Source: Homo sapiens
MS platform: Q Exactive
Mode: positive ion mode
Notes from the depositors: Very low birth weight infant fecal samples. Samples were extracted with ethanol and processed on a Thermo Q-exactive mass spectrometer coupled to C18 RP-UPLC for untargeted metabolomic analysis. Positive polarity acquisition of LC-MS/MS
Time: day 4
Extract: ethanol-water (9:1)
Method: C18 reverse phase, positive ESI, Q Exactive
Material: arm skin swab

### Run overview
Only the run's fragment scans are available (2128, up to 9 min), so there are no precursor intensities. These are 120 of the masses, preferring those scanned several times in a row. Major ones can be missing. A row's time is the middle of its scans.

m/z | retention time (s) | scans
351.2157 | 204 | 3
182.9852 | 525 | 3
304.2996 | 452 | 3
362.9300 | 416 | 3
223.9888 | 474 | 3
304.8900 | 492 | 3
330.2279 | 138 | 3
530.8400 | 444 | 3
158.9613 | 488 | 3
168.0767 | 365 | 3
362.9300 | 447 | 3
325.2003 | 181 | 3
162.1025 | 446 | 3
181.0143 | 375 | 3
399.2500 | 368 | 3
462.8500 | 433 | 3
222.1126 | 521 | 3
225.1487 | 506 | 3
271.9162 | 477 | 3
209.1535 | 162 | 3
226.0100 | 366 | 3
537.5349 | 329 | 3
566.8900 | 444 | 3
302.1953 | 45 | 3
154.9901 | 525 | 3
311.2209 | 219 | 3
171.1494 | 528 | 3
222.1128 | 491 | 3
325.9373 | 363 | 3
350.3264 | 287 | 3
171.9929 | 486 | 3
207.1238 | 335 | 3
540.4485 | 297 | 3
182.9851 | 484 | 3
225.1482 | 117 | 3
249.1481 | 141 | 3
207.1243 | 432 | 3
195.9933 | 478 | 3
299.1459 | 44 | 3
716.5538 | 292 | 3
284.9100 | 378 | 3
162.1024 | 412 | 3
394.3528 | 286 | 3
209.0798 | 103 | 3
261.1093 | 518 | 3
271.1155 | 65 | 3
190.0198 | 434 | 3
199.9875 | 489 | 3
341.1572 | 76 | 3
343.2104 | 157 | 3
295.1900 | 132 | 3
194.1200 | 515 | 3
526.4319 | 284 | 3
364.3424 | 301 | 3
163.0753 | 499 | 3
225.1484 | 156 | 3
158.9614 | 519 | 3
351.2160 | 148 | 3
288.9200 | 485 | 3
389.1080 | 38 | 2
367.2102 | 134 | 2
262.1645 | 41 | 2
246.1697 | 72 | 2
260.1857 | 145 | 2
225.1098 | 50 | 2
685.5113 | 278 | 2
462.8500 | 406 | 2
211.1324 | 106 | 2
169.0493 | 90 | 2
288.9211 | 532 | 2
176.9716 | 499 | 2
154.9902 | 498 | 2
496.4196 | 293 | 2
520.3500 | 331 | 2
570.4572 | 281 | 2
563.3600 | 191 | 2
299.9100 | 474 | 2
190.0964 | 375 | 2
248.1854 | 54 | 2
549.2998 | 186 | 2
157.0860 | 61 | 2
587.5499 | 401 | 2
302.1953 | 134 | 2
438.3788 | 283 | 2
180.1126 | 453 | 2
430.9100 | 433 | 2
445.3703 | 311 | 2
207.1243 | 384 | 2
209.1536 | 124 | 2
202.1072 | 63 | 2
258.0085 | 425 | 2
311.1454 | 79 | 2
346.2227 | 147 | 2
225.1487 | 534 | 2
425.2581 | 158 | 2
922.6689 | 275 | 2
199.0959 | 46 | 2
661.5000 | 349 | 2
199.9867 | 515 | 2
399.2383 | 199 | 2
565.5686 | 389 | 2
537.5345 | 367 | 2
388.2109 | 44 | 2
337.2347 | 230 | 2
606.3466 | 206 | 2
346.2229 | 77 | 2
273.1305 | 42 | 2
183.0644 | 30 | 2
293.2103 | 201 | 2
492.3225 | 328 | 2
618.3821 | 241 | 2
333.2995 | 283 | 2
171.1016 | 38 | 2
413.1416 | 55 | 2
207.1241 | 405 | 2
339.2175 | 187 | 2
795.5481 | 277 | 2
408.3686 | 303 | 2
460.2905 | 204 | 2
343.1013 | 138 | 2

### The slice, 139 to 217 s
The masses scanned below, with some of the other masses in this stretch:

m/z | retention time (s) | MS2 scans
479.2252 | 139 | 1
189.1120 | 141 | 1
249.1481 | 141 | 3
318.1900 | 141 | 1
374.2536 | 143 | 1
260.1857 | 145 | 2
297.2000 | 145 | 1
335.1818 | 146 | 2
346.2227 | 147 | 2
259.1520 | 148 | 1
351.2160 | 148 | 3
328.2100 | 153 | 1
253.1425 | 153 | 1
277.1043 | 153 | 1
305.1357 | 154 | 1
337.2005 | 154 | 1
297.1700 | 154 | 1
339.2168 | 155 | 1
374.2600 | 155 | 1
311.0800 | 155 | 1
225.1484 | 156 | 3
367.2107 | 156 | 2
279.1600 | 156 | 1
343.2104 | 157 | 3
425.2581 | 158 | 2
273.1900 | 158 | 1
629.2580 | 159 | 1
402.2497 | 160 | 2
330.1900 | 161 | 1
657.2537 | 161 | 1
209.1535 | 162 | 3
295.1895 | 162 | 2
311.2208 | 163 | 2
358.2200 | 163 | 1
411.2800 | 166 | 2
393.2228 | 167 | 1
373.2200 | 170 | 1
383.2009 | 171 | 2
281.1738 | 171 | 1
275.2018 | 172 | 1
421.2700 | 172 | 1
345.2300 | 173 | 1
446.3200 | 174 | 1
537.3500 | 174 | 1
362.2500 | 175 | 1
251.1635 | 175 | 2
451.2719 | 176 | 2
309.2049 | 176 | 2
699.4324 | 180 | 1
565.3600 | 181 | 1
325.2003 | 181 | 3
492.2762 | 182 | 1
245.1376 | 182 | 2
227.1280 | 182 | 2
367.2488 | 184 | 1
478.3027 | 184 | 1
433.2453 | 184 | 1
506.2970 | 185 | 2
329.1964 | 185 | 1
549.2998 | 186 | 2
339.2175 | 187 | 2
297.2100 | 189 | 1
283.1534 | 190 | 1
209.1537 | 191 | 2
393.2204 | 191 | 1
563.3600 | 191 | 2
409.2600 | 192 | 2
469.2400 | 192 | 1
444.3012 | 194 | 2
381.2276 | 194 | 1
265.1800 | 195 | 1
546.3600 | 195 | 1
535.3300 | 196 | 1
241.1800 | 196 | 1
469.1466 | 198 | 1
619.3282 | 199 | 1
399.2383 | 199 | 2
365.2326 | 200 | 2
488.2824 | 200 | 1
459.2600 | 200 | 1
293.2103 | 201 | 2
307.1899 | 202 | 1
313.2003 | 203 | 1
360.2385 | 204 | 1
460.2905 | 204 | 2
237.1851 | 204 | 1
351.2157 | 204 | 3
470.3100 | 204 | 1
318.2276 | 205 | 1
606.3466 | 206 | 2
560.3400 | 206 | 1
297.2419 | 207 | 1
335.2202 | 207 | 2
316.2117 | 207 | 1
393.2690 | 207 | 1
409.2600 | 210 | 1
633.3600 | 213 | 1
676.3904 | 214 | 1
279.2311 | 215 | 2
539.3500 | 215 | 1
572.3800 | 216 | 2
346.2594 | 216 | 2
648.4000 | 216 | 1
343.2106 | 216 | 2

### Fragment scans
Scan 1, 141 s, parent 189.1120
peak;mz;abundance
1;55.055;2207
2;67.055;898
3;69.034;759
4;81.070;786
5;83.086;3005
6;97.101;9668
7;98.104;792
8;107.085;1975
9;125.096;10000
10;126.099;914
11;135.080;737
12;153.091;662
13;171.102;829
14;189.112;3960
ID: Putatively Azelaic acid (C9H16O4, [M+H]+): O=C(O)CCCCCCCC(=O)O No standard was run, so an isomer is possible.
Fragment ions:
55.055 = C4H7+ (loss of C5H10O4)
67.055 = C5H7+ (loss of C4H10O4)
69.034 = C4H5O+ (loss of C5H12O3)
81.070 = C6H9+ (loss of C3H8O4)
83.086 = C6H11+ (loss of C3H6O4)
97.101 = C7H13+ (loss of C2H4O4)
107.085 = C8H11+
153.091 = C9H13O2+ (loss of 2 H2O)
171.102 = C9H15O3+ (loss of H2O)
189.112 = C9H17O4+ precursor

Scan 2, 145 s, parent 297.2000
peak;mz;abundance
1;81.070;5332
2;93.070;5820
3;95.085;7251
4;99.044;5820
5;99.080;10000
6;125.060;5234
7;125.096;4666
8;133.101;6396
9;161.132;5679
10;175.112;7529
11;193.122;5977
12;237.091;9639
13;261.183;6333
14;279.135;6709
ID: By mass alone: 161.132 C12H17+, 95.085 C7H11+, 93.070 C7H9+, 81.070 C6H9+.

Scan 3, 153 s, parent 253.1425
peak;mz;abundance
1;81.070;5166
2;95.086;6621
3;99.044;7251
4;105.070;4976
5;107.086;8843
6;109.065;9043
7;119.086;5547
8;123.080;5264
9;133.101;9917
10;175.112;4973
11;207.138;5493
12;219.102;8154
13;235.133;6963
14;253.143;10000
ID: Tentative composition C14H21O4+. Confidence 0.89.
Fragment ions:
81.070 = C6H9+ (loss of C8H12O4)
95.086 = C7H11+ (loss of C7H10O4)
99.044 = C5H7O2+ (loss of C9H14O2)
105.070 = C8H9+ (loss of C6H12O4)
107.086 = C8H11+ (loss of C6H10O4)
109.065 = C7H9O+ (loss of C7H12O3)
119.086 = C9H11+ (loss of C5H10O4)
175.112 = C12H15O+ (loss of C2H6O3)
207.138 = C13H19O2+ (loss of CH2O2)
219.102 = C13H15O3+
235.133 = C14H19O3+ (loss of H2O)
253.143 = C14H21O4+ precursor

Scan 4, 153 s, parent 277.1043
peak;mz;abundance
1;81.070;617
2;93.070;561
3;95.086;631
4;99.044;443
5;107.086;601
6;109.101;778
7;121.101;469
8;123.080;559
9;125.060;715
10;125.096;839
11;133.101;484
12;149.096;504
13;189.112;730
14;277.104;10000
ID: Ion C13H18NaO5+, likely [M+Na]+ of C13H18O5; structure open. Confidence 0.94.
Fragment ions:
81.070 = C6H9+ (loss of C7H9NaO5)
93.070 = C7H9+ (loss of C6H9NaO5)
95.086 = C7H11+ (loss of C6H7NaO5)
99.044 = C5H7O2+ (loss of C8H11NaO3)
107.086 = C8H11+ (loss of C5H7NaO5)
109.101 = C8H13+ (loss of C5H5NaO5)
125.060 = C7H9O2+ (loss of C6H9NaO3)
189.112 = C9H17O4+ (loss of C4HNaO)
277.104 = C13H18NaO5+ precursor

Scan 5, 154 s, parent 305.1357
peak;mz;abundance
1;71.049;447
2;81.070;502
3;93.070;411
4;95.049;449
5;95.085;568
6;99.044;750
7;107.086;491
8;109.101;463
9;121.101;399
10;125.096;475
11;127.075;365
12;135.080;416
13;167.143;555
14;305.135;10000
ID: Ion C15H22NaO5+, likely [M+Na]+ of C15H22O5; structure open. Confidence 0.92.
Fragment ions:
71.049 = C4H7O+
81.070 = C6H9+
93.070 = C7H9+
95.049 = C6H7O+
95.085 = C7H11+
99.044 = C5H7O2+
107.086 = C8H11+ (loss of C7H11NaO5)
109.101 = C8H13+ (loss of C7H9NaO5)
127.075 = C7H11O2+ (loss of C8H11NaO3)
167.143 = C11H19O+ (loss of C4H3NaO4)
305.135 = C15H22NaO5+ precursor

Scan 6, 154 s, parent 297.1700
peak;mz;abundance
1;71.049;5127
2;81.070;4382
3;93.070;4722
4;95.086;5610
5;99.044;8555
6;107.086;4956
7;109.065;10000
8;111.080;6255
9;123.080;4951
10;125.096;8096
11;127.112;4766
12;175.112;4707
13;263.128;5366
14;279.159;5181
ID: Ion formula C16H25O5+; adduct and structure open. This ion alone may not settle the call. Confidence 0.96.
Fragment ions:
71.049 = C4H7O+
81.070 = C6H9+
93.070 = C7H9+
95.086 = C7H11+
99.044 = C5H7O2+ (loss of C11H18O3)
107.086 = C8H11+ (loss of C8H14O5)
109.065 = C7H9O+ (loss of C9H16O4)
111.080 = C7H11O+ (loss of C9H14O4)
127.112 = C8H15O+ (loss of C8H10O4)
175.112 = C12H15O+ (loss of C4H10O4)
263.128 = C15H19O4+
279.159 = C16H23O4+ (loss of H2O)

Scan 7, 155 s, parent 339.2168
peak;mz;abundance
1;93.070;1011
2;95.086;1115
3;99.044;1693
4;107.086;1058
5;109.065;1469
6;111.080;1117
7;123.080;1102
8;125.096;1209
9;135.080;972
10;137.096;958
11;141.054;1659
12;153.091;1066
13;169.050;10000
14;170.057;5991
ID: Tentative composition C19H31O5+. Confidence 0.84.
Fragment ions:
93.070 = C7H9+
95.086 = C7H11+
99.044 = C5H7O2+
107.086 = C8H11+
109.065 = C7H9O+
111.080 = C7H11O+
137.096 = C9H13O+
141.054 = C7H9O3+ (loss of C12H22O2)
153.091 = C9H13O2+ (loss of C10H18O3)
169.050 = C8H9O4+ (loss of C11H22O)
170.057 = C8H10O4+•
Ranked candidates:
Octalactin A, CC(C)C(O)CC1OC1(C)C(=O)C(C)C1CCC(C)C(O)CC(=O)O1 as [M+H-H2O]+: 10%
CC(C)=CCC(=O)C(C)CCCC1(C)OCC2(C(=O)O)CCC1O2 as [M+H]+: 9%
COC(=O)C=C(C)C=C(C)CC(C)CCCCC1OC(=O)C1CO as [M+H]+: 4%
other: 77%

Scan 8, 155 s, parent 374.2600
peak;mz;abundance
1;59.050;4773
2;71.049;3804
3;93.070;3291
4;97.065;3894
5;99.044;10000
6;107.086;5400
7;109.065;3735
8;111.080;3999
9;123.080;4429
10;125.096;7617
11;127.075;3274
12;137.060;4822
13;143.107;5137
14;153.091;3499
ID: By mass alone: 107.086 C8H11+, 93.070 C7H9+, 71.049 C4H7O+, 59.050 C3H7O+.

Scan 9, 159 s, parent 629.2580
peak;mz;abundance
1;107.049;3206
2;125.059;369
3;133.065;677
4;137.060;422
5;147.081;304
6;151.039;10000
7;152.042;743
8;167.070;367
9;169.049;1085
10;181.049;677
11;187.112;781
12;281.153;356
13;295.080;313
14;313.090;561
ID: Ion formula C33H41O12+; adduct and structure open. Confidence 0.96.
Fragment ions:
107.049 = C7H7O+
133.065 = C9H9O+
137.060 = C8H9O2+
151.039 = C8H7O3+
169.049 = C8H9O4+
181.049 = C9H9O4+
187.112 = C13H15O+
313.090 = C14H17O8+

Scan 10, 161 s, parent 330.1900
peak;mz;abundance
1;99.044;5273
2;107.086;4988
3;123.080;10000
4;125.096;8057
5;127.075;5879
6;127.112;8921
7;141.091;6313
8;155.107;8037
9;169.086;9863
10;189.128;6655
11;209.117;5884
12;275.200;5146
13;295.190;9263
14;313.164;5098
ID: Ion C16H28NO6+, likely [M+NH4]+ of C16H24O6; structure open. Confidence 0.92.
Fragment ions:
99.044 = C5H7O2+
107.086 = C8H11+
127.075 = C7H11O2+
127.112 = C8H15O+
141.091 = C8H13O2+ (loss of C8H15NO4)
155.107 = C9H15O2+ (loss of C7H13NO4)
169.086 = C9H13O3+ (loss of C7H15NO3)
189.128 = C13H17O+
209.117 = C12H17O3+ (loss of C4H11NO3)
313.164 = C16H25O6+ (loss of NH3)

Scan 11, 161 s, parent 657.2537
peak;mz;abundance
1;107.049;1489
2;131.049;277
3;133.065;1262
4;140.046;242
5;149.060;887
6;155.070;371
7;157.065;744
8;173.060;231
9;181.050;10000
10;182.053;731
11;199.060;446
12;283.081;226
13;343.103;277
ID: Level 3: related to the [M+H]+ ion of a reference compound, O=C(CCc1ccc(O)cc1)CC(CCc1ccc(O)cc1)OC1OC(COC(=O)C=Cc2ccc(O)cc2)C(O)C(O)C1O, with +H2O2 (+34.0055 Da). That gives C34H40O13 ([M+H]+). Suggests two hydroxyls across a double bond. The formula is firmer than the structure.
Fragment ions:
107.049 = C7H7O+
131.049 = C9H7O+
133.065 = C9H9O+
149.060 = C9H9O2+
157.065 = C11H9O+
173.060 = C11H9O2+
181.050 = C9H9O4+
199.060 = C9H11O5+
283.081 = C13H15O7+

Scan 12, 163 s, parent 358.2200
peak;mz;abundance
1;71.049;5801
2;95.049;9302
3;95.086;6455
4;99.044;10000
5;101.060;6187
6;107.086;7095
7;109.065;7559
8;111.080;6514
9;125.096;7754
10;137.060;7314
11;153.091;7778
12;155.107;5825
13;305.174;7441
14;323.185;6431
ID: Ion C18H32NO6+, likely [M+NH4]+ of C18H28O6; structure open. Confidence 0.92.
Fragment ions:
71.049 = C4H7O+
95.049 = C6H7O+
95.086 = C7H11+
99.044 = C5H7O2+
101.060 = C5H9O2+
107.086 = C8H11+
109.065 = C7H9O+
111.080 = C7H11O+
137.060 = C8H9O2+
153.091 = C9H13O2+
155.107 = C9H15O2+
305.174 = C18H25O4+ (loss of 2 H2O + NH3)
323.185 = C18H27O5+ (loss of H2O + NH3)

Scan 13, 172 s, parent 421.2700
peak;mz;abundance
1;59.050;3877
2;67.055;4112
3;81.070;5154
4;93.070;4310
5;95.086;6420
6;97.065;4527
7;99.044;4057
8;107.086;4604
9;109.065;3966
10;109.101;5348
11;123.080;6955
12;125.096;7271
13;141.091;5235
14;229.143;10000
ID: By mass alone: 109.101 C8H13+, 107.086 C8H11+, 95.086 C7H11+, 93.070 C7H9+, 81.070 C6H9+, 67.055 C5H7+, 59.050 C3H7O+. Formula candidates: C23H37N2O5+, score 0.50; C21H42O6P+, score 0.14.

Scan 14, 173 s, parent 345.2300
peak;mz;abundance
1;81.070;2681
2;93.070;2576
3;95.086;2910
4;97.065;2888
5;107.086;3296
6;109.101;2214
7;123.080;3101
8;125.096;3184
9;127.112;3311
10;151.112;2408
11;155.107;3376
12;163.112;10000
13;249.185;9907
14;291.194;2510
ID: Ion formula C18H33O6+; adduct and structure open. Confidence 0.94.
Fragment ions:
81.070 = C6H9+
93.070 = C7H9+
95.086 = C7H11+
97.065 = C6H9O+
107.086 = C8H11+
109.101 = C8H13+
127.112 = C8H15O+
151.112 = C10H15O+ (loss of C8H18O5)
155.107 = C9H15O2+ (loss of C9H18O4)
163.112 = C11H15O+
249.185 = C16H25O2+
291.194 = C18H27O3+ (loss of 3 H2O)

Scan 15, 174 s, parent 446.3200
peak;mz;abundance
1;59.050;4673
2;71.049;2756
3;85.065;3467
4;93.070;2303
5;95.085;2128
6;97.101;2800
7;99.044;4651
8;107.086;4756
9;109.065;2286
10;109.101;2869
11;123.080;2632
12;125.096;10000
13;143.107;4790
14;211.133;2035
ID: By mass alone: 109.101 C8H13+, 107.086 C8H11+, 97.101 C7H13+, 95.085 C7H11+, 93.070 C7H9+, 71.049 C4H7O+, 59.050 C3H7O+.

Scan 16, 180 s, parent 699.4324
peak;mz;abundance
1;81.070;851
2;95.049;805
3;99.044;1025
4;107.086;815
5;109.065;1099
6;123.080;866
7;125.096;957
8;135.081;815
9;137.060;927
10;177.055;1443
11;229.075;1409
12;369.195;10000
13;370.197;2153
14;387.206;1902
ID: Tentative composition C37H63O12+. Some main peaks are unassigned, so the spectrum may be mixed.

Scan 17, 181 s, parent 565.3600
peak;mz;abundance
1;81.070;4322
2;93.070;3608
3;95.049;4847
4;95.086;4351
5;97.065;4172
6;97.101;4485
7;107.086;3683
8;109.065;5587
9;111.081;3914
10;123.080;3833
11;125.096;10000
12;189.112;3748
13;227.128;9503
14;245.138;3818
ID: By mass alone: 107.086 C8H11+, 97.101 C7H13+, 95.086 C7H11+, 93.070 C7H9+, 81.070 C6H9+. Formula candidates: C28H53O11+, score 0.28; C27H54N2O8P+, score 0.11.

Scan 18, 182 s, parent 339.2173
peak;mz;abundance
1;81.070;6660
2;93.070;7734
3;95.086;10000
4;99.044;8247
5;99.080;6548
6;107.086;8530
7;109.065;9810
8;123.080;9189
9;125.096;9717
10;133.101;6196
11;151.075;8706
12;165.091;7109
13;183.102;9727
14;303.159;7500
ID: Ion formula C19H31O5+; adduct and structure open. Confidence 1.00.
Fragment ions:
81.070 = C6H9+
93.070 = C7H9+
95.086 = C7H11+
99.044 = C5H7O2+
99.080 = C6H11O+
107.086 = C8H11+
109.065 = C7H9O+
151.075 = C9H11O2+ (loss of C10H20O3)
165.091 = C10H13O2+ (loss of C9H18O3)
183.102 = C10H15O3+ (loss of C9H16O2)

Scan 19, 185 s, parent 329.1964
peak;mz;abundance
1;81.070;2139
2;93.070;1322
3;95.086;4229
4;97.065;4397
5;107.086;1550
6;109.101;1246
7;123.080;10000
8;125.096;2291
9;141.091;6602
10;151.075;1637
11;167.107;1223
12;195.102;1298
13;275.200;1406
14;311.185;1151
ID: Tentative composition C17H29O6+. Confidence 0.87.
Fragment ions:
81.070 = C6H9+
93.070 = C7H9+
95.086 = C7H11+
97.065 = C6H9O+
107.086 = C8H11+
109.101 = C8H13+
141.091 = C8H13O2+ (loss of C9H16O4)
151.075 = C9H11O2+ (loss of C8H18O4)
167.107 = C10H15O2+ (loss of C7H14O4)
195.102 = C11H15O3+ (loss of C6H14O3)
311.185 = C17H27O5+ (loss of H2O)

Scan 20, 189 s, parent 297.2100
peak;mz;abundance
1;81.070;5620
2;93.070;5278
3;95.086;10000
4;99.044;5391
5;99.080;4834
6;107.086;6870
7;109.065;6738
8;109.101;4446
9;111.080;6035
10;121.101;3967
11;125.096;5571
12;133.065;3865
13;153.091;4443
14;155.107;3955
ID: By mass alone: 109.101 C8H13+, 107.086 C8H11+, 95.086 C7H11+, 93.070 C7H9+, 81.070 C6H9+.

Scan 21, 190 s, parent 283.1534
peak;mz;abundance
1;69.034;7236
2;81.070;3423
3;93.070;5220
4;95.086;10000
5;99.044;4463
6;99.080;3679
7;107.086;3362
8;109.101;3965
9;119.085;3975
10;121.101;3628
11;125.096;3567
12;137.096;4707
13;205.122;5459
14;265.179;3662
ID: Ion C15H23O5+, likely [M+H]+ of C15H22O5; structure open. Confidence 0.85.
Fragment ions:
69.034 = C4H5O+
81.070 = C6H9+
93.070 = C7H9+ (loss of C8H14O5)
95.086 = C7H11+ (loss of C8H12O5)
99.044 = C5H7O2+ (loss of C10H16O3)
99.080 = C6H11O+ (loss of C9H12O4)
107.086 = C8H11+ (loss of C7H12O5)
109.101 = C8H13+ (loss of C7H10O5)
119.085 = C9H11+ (loss of C6H12O5)
137.096 = C9H13O+ (loss of C6H10O4)
205.122 = C13H17O2+ (loss of C2H6O3)
Ranked candidates for C15H22O5 [M+H]+:
artemisinin, CC1CCC2C(C)C(=O)OC3OC4(C)CCC1C32OO4: 44%
CC(C=CC1(O)C2(C)COC1(C)CC(O)C2)=CC(=O)O: 10%
other: 46%

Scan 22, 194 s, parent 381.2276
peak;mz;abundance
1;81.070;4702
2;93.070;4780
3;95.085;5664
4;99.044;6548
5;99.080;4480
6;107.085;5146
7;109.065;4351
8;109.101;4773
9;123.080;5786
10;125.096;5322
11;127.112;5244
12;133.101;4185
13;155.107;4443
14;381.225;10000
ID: Tentative composition C21H33O6+. Confidence 0.64.
Fragment ions:
81.070 = C6H9+
93.070 = C7H9+
95.085 = C7H11+
99.044 = C5H7O2+
99.080 = C6H11O+
107.085 = C8H11+
109.065 = C7H9O+
109.101 = C8H13+
127.112 = C8H15O+
155.107 = C9H15O2+
381.225 = C21H33O6+ precursor

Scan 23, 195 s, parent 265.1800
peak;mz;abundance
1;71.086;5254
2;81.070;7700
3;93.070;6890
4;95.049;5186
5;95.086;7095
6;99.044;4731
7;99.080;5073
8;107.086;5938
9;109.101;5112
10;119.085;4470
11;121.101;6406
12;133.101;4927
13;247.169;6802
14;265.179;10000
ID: Ion formula C16H25O3+; adduct and structure open. Confidence 1.00.
Fragment ions:
71.086 = C5H11+ (loss of C11H14O3)
81.070 = C6H9+ (loss of C10H16O3)
93.070 = C7H9+ (loss of C9H16O3)
95.049 = C6H7O+ (loss of C10H18O2)
95.086 = C7H11+ (loss of C9H14O3)
99.044 = C5H7O2+ (loss of C11H18O)
99.080 = C6H11O+ (loss of C10H14O2)
107.086 = C8H11+ (loss of C8H14O3)
109.101 = C8H13+ (loss of C8H12O3)
119.085 = C9H11+ (loss of C7H14O3)
247.169 = C16H23O2+ (loss of H2O)
265.179 = C16H25O3+ precursor

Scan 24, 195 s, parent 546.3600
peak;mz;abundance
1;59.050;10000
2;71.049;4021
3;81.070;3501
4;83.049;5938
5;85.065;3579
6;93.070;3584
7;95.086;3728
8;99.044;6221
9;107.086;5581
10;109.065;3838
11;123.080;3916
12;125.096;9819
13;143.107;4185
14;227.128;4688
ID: Ion C28H52NO9+, likely [M+NH4]+ of C28H48O9; structure open. Confidence 0.72.
Fragment ions:
59.050 = C3H7O+
71.049 = C4H7O+
81.070 = C6H9+
83.049 = C5H7O+
85.065 = C5H9O+
93.070 = C7H9+
95.086 = C7H11+
99.044 = C5H7O2+
107.086 = C8H11+
109.065 = C7H9O+
143.107 = C8H15O2+
227.128 = C12H19O4+
Ranked candidates for C28H48O9 [M+NH4]+:
CC(=CC(=O)OCCCCCCCCCCC(=O)O)CC1OCC(CC2OC2C(C)C(C)O)C(O)C1O: 35%
other: 65%

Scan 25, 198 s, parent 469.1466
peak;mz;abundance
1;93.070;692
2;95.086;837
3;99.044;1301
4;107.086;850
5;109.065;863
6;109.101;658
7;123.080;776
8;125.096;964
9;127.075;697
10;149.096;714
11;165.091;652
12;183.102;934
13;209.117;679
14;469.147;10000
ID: Ion C23H26NaO9+, likely [M+Na]+ of C23H26O9; structure open. Confidence 0.90. Likely class: Benzene and substituted derivatives. This ion alone may not settle the call.
Fragment ions:
93.070 = C7H9+
95.086 = C7H11+
99.044 = C5H7O2+
107.086 = C8H11+
109.065 = C7H9O+
109.101 = C8H13+
127.075 = C7H11O2+
165.091 = C10H13O2+
183.102 = C10H15O3+
209.117 = C12H17O3+
469.147 = C23H26NaO9+ precursor

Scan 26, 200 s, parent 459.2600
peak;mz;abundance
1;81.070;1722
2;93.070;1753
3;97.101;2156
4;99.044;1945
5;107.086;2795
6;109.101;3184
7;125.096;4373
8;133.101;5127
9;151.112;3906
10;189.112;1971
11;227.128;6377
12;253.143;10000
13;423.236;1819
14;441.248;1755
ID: Ion formula C23H39O9+; adduct and structure open. Confidence 0.96.
Fragment ions:
81.070 = C6H9+
93.070 = C7H9+
97.101 = C7H13+
99.044 = C5H7O2+
107.086 = C8H11+
109.101 = C8H13+
151.112 = C10H15O+
189.112 = C9H17O4+
227.128 = C12H19O4+
253.143 = C14H21O4+
423.236 = C23H35O7+ (loss of 2 H2O)
441.248 = C23H37O8+ (loss of H2O)

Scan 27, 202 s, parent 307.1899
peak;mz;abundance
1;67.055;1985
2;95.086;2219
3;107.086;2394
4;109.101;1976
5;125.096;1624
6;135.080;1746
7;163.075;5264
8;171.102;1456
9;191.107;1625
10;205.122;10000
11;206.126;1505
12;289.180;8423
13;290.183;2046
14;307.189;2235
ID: Ion formula C18H27O4+; adduct and structure open. May be an in-source fragment. Confidence 1.00.
Fragment ions:
67.055 = C5H7+
95.086 = C7H11+
107.086 = C8H11+
109.101 = C8H13+ (loss of C10H14O4)
163.075 = C10H11O2+ (loss of C8H16O2)
171.102 = C9H15O3+ (loss of C9H12O)
191.107 = C12H15O2+ (loss of C6H12O2)
205.122 = C13H17O2+ (loss of C5H10O2)
289.180 = C18H25O3+ (loss of H2O)
307.189 = C18H27O4+ precursor

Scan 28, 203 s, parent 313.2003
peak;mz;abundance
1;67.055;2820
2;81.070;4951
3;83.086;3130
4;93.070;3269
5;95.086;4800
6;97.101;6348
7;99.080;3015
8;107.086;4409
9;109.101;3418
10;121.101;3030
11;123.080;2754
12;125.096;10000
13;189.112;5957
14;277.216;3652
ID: Tentative composition C17H29O5+. Confidence 0.88.
Fragment ions:
67.055 = C5H7+
81.070 = C6H9+
83.086 = C6H11+
93.070 = C7H9+
95.086 = C7H11+
97.101 = C7H13+
99.080 = C6H11O+
107.086 = C8H11+
109.101 = C8H13+
189.112 = C9H17O4+ (loss of C8H12O)

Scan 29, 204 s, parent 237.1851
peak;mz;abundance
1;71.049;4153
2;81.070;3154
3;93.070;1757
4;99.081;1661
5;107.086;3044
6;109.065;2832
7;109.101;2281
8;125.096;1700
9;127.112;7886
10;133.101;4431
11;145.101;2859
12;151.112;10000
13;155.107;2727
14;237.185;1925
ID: Ion formula C15H25O2+; adduct and structure open. Confidence 1.00.
Fragment ions:
71.049 = C4H7O+ (loss of C11H18O)
81.070 = C6H9+ (loss of C9H16O2)
93.070 = C7H9+ (loss of C8H16O2)
99.081 = C6H11O+ (loss of C9H14O)
107.086 = C8H11+ (loss of C7H14O2)
109.065 = C7H9O+ (loss of C8H16O)
109.101 = C8H13+ (loss of C7H12O2)
127.112 = C8H15O+ (loss of C7H10O)
151.112 = C10H15O+ (loss of C5H10O)
155.107 = C9H15O2+ (loss of C6H10)
237.185 = C15H25O2+ precursor

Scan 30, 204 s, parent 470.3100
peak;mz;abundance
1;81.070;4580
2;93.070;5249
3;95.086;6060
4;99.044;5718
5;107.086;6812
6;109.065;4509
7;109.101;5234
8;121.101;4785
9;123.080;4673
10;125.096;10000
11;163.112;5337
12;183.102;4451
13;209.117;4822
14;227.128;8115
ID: Ion C25H44NO7+, likely [M+NH4]+ of C25H40O7; structure open. Confidence 0.86.
Fragment ions:
81.070 = C6H9+
93.070 = C7H9+
95.086 = C7H11+
99.044 = C5H7O2+
107.086 = C8H11+
109.065 = C7H9O+
109.101 = C8H13+
163.112 = C11H15O+
183.102 = C10H15O3+
209.117 = C12H17O3+
227.128 = C12H19O4+

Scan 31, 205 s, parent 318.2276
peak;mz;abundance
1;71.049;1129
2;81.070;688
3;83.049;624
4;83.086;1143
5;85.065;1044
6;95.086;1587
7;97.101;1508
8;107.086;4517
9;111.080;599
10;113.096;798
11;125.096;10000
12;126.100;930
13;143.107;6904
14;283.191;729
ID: Ion formula C16H32NO5+; adduct and structure open. Confidence 0.99.
Fragment ions:
71.049 = C4H7O+
81.070 = C6H9+
83.049 = C5H7O+
83.086 = C6H11+
85.065 = C5H9O+
95.086 = C7H11+
97.101 = C7H13+
107.086 = C8H11+
111.080 = C7H11O+
113.096 = C7H13O+
143.107 = C8H15O2+ (loss of C8H17NO3)
283.191 = C16H27O4+ (loss of H2O + NH3)

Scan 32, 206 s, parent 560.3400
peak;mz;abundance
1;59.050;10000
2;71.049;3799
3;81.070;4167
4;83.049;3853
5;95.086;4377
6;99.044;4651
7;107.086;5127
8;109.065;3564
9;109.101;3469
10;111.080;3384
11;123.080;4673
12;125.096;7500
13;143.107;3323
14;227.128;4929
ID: By mass alone: 143.107 C8H15O2+, 109.101 C8H13+, 107.086 C8H11+, 95.086 C7H11+, 81.070 C6H9+, 71.049 C4H7O+, 59.050 C3H7O+. Formula candidates: C28H50NO10+, score 0.17.

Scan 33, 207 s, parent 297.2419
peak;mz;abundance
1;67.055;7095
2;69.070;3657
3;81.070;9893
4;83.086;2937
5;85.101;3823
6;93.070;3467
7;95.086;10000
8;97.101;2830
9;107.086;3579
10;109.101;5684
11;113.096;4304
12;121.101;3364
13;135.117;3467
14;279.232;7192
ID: Ion formula C18H33O3+; adduct and structure open. Confidence 1.00.
Fragment ions:
67.055 = C5H7+
69.070 = C5H9+
81.070 = C6H9+
83.086 = C6H11+
85.101 = C6H13+
93.070 = C7H9+
95.086 = C7H11+
97.101 = C7H13+
107.086 = C8H11+ (loss of C10H22O3)
109.101 = C8H13+ (loss of C10H20O3)
113.096 = C7H13O+ (loss of C11H20O2)
135.117 = C10H15+ (loss of C8H18O3)
279.232 = C18H31O2+ (loss of H2O)

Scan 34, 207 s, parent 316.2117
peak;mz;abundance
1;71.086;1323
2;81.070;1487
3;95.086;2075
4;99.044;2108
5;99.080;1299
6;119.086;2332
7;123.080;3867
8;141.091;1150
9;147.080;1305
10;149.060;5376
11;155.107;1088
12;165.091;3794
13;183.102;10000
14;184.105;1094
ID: Ion formula C16H30NO5+; adduct and structure open. Confidence 0.97.
Fragment ions:
71.086 = C5H11+
81.070 = C6H9+
95.086 = C7H11+
99.044 = C5H7O2+
99.080 = C6H11O+
119.086 = C9H11+
141.091 = C8H13O2+ (loss of C8H17NO3)
147.080 = C10H11O+
149.060 = C9H9O2+
155.107 = C9H15O2+ (loss of C7H15NO3)
165.091 = C10H13O2+
183.102 = C10H15O3+ (loss of C6H15NO2)

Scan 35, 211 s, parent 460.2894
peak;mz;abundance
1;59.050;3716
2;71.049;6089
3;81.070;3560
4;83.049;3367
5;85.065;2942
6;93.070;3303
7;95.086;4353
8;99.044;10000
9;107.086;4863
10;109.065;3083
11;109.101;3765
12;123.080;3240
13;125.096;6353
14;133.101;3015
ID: Ion C23H42NO8+, likely [M+NH4]+ of C23H38O8; structure open. Confidence 0.96.
Fragment ions:
59.050 = C3H7O+
71.049 = C4H7O+
81.070 = C6H9+
83.049 = C5H7O+
85.065 = C5H9O+
93.070 = C7H9+
95.086 = C7H11+
99.044 = C5H7O2+
107.086 = C8H11+
109.065 = C7H9O+
109.101 = C8H13+

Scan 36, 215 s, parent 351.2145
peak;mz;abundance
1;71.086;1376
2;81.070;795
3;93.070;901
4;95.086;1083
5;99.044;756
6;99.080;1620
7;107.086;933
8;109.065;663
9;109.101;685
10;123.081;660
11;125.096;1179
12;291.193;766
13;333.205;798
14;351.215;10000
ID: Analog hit: FA 18:3;O2 | [M+H-H2O]+ | delta +58.0055 | +C2H2O2. That gives C20H31O5+. The formula is firmer than the structure.
Fragment ions:
81.070 = C6H9+
93.070 = C7H9+
95.086 = C7H11+
107.086 = C8H11+
109.065 = C7H9O+
109.101 = C8H13+
333.205 = C20H29O4+ (loss of H2O)
351.215 = C20H31O5+ precursor

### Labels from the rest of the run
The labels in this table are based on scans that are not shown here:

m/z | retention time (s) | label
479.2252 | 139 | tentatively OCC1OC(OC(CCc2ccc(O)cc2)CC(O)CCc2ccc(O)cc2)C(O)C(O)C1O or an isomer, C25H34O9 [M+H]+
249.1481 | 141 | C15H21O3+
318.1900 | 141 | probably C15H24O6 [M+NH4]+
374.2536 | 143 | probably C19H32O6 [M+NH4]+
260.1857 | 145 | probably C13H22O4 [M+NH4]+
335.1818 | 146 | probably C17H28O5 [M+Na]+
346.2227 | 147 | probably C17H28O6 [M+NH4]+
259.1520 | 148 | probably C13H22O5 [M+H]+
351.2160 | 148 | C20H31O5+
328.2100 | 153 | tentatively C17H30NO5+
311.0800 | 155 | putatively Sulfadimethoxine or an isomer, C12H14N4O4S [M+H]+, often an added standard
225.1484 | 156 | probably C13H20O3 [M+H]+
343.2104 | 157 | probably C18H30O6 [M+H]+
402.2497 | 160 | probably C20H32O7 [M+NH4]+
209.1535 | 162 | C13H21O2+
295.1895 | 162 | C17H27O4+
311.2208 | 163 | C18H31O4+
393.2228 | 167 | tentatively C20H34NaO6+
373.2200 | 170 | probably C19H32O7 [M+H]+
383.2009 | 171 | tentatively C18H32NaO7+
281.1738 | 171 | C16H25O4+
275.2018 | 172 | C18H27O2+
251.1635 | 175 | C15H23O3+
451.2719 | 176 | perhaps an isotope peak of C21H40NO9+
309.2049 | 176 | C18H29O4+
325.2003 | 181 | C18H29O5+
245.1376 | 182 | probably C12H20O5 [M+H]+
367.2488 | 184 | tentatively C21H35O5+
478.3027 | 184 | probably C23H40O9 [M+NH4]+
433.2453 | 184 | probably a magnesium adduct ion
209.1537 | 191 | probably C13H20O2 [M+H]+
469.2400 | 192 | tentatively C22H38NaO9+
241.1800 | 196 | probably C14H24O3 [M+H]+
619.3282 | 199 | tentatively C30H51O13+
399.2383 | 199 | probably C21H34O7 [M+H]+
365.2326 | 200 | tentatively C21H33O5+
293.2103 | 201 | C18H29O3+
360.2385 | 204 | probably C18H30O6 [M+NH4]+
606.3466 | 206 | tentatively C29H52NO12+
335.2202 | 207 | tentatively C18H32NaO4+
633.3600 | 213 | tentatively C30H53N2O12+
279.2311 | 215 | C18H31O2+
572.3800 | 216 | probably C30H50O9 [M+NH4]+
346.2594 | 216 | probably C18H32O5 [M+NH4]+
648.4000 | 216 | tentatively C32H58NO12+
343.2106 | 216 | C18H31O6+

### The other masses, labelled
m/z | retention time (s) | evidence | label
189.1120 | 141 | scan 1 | putatively Azelaic acid, C9H16O4 [M+H]+
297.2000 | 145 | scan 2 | not assigned
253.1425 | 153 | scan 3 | tentatively C14H21O4+
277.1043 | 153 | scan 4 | probably C13H18O5 [M+Na]+
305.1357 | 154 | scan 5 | probably C15H22O5 [M+Na]+
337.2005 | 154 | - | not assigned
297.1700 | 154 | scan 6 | probably C16H25O5+
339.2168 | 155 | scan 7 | tentatively C19H31O5+
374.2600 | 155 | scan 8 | not assigned
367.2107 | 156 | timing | probably [M+H-H2O]+ of the molecule that gives 402.2497 (C20H32O7)
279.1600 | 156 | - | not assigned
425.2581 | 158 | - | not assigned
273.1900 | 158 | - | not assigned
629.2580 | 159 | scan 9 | C33H41O12+
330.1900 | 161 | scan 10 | probably C16H24O6 [M+NH4]+
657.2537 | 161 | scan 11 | probably C34H40O13 [M+H]+
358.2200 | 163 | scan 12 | probably C18H28O6 [M+NH4]+
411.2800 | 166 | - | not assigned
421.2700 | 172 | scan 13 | not assigned
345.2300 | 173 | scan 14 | C18H33O6+
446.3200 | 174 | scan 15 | not assigned
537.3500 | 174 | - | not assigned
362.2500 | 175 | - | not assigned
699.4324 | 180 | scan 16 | tentatively C37H63O12+ (the spectrum may be mixed)
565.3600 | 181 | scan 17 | not assigned
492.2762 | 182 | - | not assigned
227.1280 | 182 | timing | probably [M+H-H2O]+ of the molecule that gives 245.1376 (C12H20O5)
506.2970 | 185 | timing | probably [2M+NH4]+ of the molecule that gives 245.1376 (C12H20O5)
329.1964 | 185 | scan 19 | tentatively C17H29O6+
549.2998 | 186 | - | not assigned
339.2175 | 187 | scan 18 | C19H31O5+
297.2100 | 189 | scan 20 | not assigned
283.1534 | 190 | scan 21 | probably C15H22O5 [M+H]+
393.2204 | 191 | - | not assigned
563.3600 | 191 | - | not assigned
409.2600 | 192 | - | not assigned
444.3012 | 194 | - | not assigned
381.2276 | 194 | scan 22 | tentatively C21H33O6+
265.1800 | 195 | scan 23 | C16H25O3+
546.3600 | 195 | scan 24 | probably C28H48O9 [M+NH4]+
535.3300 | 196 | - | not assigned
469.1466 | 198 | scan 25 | probably C23H26O9 [M+Na]+
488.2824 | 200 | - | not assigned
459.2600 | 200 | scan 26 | C23H39O9+
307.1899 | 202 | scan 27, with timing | probably [M+H-2H2O]+ of the molecule that gives 360.2385 (C18H30O6)
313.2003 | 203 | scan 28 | tentatively C17H29O5+
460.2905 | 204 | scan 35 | probably C23H38O8 [M+NH4]+
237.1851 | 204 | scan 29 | C15H25O2+
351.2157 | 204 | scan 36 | C20H31O5+
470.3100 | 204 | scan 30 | probably C25H40O7 [M+NH4]+
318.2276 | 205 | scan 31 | C16H32NO5+
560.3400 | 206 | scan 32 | not assigned
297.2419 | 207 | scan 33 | C18H33O3+
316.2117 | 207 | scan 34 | C16H30NO5+
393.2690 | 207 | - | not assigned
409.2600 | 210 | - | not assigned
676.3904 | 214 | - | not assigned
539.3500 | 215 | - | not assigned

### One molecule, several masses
- At 160 s, 2 masses probably come from one molecule, C20H32O7: 402.2497 [M+NH4]+ and 367.2107 [M+H-H2O]+.
- At 182 s, 3 masses probably come from one molecule, C12H20O5: 245.1376 [M+H]+, 227.1280 [M+H-H2O]+ and 506.2970 [2M+NH4]+.
- At 204 s, 2 masses probably come from one molecule, C18H30O6: 360.2385 [M+NH4]+ and 307.1899 [M+H-2H2O]+.